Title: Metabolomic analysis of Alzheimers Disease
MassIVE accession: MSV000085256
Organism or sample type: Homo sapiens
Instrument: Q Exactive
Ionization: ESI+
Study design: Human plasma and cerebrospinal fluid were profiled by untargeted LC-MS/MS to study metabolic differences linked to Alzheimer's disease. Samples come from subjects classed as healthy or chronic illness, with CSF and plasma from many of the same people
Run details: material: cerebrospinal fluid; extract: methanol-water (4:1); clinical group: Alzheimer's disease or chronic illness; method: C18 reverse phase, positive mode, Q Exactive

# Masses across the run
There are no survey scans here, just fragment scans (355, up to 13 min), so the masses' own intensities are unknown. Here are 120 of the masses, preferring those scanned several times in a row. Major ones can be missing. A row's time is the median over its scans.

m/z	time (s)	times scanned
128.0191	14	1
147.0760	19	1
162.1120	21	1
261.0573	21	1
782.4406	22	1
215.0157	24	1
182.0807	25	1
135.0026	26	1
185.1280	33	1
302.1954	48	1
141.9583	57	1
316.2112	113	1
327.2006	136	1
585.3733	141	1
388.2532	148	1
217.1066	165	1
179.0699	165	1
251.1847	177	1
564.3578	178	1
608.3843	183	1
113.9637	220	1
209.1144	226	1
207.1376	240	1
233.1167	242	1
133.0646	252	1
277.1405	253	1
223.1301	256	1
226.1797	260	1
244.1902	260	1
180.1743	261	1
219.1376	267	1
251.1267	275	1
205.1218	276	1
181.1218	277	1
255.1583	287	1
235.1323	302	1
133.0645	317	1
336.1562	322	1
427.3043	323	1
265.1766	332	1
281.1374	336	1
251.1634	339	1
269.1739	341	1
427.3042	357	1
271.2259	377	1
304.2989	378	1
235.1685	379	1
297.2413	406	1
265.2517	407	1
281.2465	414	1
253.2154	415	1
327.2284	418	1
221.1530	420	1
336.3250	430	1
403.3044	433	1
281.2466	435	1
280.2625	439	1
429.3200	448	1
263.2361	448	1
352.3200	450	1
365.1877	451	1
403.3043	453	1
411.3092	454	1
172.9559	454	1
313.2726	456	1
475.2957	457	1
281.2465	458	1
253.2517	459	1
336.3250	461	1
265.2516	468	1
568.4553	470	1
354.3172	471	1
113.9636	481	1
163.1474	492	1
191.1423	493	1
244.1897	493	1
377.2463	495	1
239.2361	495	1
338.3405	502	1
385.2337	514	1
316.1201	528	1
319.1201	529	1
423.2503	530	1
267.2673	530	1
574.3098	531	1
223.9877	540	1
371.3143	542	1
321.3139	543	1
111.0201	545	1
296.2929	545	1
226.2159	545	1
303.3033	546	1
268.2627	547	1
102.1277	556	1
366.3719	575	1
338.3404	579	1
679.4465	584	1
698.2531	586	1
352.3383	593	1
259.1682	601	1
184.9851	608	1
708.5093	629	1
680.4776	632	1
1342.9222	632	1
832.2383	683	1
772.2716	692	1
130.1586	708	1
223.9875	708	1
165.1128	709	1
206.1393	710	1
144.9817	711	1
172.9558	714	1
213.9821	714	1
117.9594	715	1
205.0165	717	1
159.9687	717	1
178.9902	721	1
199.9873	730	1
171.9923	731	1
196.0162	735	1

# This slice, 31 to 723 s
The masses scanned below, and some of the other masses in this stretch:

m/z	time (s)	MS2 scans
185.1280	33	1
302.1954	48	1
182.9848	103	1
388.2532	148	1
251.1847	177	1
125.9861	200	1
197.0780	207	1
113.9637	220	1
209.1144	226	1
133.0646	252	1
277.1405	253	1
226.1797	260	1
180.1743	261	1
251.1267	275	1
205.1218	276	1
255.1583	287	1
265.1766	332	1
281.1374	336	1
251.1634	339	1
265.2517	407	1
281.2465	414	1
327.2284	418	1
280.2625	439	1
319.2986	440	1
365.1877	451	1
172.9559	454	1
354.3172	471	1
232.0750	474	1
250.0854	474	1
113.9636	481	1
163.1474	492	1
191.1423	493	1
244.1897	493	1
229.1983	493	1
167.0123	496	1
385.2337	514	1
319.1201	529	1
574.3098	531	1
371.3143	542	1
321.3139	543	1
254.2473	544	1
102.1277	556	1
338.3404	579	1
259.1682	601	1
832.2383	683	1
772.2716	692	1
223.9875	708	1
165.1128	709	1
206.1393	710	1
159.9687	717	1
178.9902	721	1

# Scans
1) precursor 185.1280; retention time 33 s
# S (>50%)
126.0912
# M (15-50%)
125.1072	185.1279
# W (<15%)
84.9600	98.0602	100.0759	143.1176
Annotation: [M+H]+ of C9H16N2O2, probably N-[3-(2-oxopyrrolidin-1-yl)propyl]acetamide, CC(=O)NCCCN1CCCC1=O.
Peak assignments: 185.1279: C9H17N2O2+ (precursor); 143.1176: C7H15N2O+; 126.0912: C7H12NO+ (*CCCN1CCCC1=O); 125.1072: C7H13N2+; 100.0759: C5H10NO+; 98.0602: C5H8NO+
Candidates for C9H16N2O2 [M+H]+, with the chance of each: 0.76 N-[3-(2-oxopyrrolidin-1-yl)propyl]acetamide, CC(=O)NCCCN1CCCC1=O; 0.24 none of these

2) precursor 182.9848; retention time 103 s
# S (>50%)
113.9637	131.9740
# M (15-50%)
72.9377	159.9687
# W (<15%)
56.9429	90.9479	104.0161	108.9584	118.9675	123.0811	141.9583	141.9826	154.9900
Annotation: Reads as inorganic or metal-containing ion.

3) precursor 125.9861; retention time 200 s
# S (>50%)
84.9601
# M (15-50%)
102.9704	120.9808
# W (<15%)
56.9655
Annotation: Likely calcium adduct ion: CaC3H4NO2+.

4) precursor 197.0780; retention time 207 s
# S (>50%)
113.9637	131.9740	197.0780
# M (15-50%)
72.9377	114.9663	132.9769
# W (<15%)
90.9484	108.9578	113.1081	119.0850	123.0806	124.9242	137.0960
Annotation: Reads as inorganic or metal-containing ion.

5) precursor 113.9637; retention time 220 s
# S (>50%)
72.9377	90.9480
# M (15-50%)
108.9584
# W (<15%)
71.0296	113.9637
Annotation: Likely iron adduct ion: FeC2H4NO+.

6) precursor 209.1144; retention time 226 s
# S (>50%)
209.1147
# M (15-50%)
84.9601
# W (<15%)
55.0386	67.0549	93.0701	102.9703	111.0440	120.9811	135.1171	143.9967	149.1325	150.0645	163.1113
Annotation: Best ion formula, uncertain: C10H18NaO3+. Another ion of the same compound would help confirm this.

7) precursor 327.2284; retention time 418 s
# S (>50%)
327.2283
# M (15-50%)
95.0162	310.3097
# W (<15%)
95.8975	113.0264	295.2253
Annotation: Best ion formula, uncertain: C20H32NaO2+.

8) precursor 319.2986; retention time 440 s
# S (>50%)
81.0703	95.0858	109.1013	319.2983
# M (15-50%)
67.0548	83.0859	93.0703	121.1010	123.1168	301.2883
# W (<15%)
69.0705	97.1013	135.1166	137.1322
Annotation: Likely formula C22H40O2 ([M+H-H2O]+, ion C22H39O+).
Peak assignments: 319.2983: C22H39O+ (precursor); 301.2883: C22H37+; 137.1322: C10H17+; 135.1166: C10H15+; 123.1168: C9H15+; 121.1010: C9H13+; 109.1013: C8H13+; 97.1013: C7H13+; 95.0858: C7H11+; 93.0703: C7H9+; 83.0859: C6H11+; 81.0703: C6H9+; 69.0705: C5H9+; 67.0548: C5H7+

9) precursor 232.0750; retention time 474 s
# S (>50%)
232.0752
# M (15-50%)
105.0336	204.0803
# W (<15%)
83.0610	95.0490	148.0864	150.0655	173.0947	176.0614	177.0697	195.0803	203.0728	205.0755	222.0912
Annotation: [M+H-H2O]+ of C16H11NO2; a weak lead is 2-Cyano-3,3-diphenylacrylic acid, N#CC(C(=O)O)=C(c1ccccc1)c1ccccc1 or something close to it.
Peak assignments: 232.0752: C16H10NO+ (precursor); 204.0803: C15H10N+; 203.0728: C15H9N+•; 177.0697: C14H9+; 105.0336: C7H5O+
Candidates for C16H11NO2 [M+H-H2O]+, with the chance of each: 0.40 2-Cyano-3,3-diphenylacrylic acid, N#CC(C(=O)O)=C(c1ccccc1)c1ccccc1; 0.60 none of these

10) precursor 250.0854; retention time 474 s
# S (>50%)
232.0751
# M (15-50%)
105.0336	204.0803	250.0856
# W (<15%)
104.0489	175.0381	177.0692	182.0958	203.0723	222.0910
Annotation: Comes out with scan 9, and the two masses fit one molecule, C16H11NO2, as [M+H-H2O]+ there and [M+H]+ here. Tentatively 2-Cyano-3,3-diphenylacrylic acid, N#CC(C(=O)O)=C(c1ccccc1)c1ccccc1 (C16H11NO2, [M+H]+).
Peak assignments: 250.0856: C16H12NO2+ (precursor); 232.0751: C16H10NO+; 222.0910: C15H12NO+; 204.0803: C15H10N+; 105.0336: C7H5O+
Candidates for C16H11NO2 [M+H]+, with the chance of each: 0.68 2-Cyano-3,3-diphenylacrylic acid, N#CC(C(=O)O)=C(c1ccccc1)c1ccccc1; 0.32 none of these

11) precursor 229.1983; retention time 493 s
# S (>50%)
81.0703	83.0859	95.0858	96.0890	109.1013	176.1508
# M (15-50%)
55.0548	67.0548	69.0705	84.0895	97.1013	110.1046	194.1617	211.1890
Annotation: Composition C13H26NO2+; not identified further. The selected precursor is its M+1 isotope peak.

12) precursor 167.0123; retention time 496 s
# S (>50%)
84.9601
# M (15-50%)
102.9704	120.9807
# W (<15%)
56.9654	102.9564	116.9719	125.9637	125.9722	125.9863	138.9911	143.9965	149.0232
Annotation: Reads as inorganic or metal-containing ion.

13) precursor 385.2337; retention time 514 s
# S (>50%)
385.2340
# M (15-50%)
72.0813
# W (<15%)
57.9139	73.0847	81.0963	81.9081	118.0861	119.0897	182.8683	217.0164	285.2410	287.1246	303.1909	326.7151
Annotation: Best ion formula, uncertain: C22H34NaO4+.

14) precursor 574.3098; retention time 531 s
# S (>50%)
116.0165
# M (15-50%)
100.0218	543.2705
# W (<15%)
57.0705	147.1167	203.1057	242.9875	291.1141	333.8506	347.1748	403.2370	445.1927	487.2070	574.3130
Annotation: Mass differences fit CH5N to 543.2705. Low-mass fragments fit 57.0705 C4H9+. Formula: undetermined. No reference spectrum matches.

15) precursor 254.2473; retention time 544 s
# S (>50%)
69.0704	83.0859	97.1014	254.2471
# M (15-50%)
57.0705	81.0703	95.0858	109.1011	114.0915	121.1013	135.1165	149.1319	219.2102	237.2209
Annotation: Likely formula C16H31NO ([M+H]+, ion C16H32NO+).
Peak assignments: 254.2471: C16H32NO+ (precursor); 237.2209: C16H29O+; 219.2102: C16H27+; 135.1165: C10H15+; 121.1013: C9H13+; 114.0915: C6H12NO+; 109.1011: C8H13+; 97.1014: C7H13+; 95.0858: C7H11+; 83.0859: C6H11+; 81.0703: C6H9+; 69.0704: C5H9+; 57.0705: C4H9+

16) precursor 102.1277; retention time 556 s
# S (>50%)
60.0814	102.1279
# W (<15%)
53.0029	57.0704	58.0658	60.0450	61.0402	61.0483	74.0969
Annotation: Best ion formula, uncertain: C6H16N+. This spectrum alone may not be enough to confirm it.
Peak assignments: 102.1279: C6H16N+ (precursor); 74.0969: C4H12N+; 60.0814: C3H10N+

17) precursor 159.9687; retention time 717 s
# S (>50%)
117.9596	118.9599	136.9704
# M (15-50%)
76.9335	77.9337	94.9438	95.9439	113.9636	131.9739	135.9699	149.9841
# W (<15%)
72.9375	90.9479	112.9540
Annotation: Reads as inorganic or metal-containing ion.

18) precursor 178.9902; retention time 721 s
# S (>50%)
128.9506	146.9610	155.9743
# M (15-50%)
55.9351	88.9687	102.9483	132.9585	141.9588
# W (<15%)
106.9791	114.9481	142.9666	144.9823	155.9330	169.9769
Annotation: Reads as inorganic or metal-containing ion.

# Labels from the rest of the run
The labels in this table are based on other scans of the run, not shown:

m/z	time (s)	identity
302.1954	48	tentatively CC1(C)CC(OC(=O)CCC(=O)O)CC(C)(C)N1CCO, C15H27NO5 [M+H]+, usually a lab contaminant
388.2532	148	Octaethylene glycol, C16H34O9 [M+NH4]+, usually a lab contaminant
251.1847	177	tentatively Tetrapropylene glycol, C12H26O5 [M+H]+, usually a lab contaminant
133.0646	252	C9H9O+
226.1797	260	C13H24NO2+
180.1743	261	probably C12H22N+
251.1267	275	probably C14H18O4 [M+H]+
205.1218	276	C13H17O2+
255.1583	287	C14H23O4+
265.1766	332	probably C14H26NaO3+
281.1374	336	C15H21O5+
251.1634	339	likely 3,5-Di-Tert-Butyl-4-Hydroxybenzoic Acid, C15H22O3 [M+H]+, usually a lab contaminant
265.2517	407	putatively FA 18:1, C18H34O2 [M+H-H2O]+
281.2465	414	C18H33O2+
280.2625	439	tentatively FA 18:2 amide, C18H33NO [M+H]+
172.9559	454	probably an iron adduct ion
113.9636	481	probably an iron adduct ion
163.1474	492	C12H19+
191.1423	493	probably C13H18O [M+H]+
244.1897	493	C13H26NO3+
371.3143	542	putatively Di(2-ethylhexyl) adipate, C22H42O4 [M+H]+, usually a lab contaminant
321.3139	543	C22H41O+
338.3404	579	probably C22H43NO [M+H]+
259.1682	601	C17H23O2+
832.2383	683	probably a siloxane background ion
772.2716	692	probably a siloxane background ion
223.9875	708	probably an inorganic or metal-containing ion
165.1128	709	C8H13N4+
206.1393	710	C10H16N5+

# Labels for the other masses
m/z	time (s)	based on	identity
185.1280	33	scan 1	likely N-[3-(2-oxopyrrolidin-1-yl)propyl]acetamide, C9H16N2O2 [M+H]+
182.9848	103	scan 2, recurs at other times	probably an inorganic or metal-containing ion (perhaps background, or a peak's tail)
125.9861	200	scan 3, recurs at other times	probably a calcium adduct ion (perhaps background, or a peak's tail)
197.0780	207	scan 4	probably an inorganic or metal-containing ion
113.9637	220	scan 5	probably an iron adduct ion
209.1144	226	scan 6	tentatively C10H18NaO3+
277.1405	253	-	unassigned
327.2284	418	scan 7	tentatively C20H32NaO2+
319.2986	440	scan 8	probably C22H40O2 [M+H-H2O]+
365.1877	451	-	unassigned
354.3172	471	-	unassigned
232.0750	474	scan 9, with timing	probably [M+H-H2O]+ of the molecule that gives 250.0854 (tentatively 2-Cyano-3,3-diphenylacrylic acid)
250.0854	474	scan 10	tentatively 2-Cyano-3,3-diphenylacrylic acid, C16H11NO2 [M+H]+
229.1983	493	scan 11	perhaps an isotope peak of C13H26NO2+
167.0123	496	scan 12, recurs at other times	probably an inorganic or metal-containing ion (perhaps background, or a peak's tail)
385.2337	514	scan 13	tentatively C22H34NaO4+
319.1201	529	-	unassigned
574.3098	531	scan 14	unassigned
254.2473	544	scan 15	probably C16H31NO [M+H]+
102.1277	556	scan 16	tentatively C6H16N+
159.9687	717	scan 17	probably an inorganic or metal-containing ion
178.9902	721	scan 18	probably an inorganic or metal-containing ion

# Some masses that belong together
- At 474 s, 2 masses probably come from one molecule, tentatively 2-Cyano-3,3-diphenylacrylic acid (C16H11NO2): 250.0854 [M+H]+ and 232.0750 [M+H-H2O]+.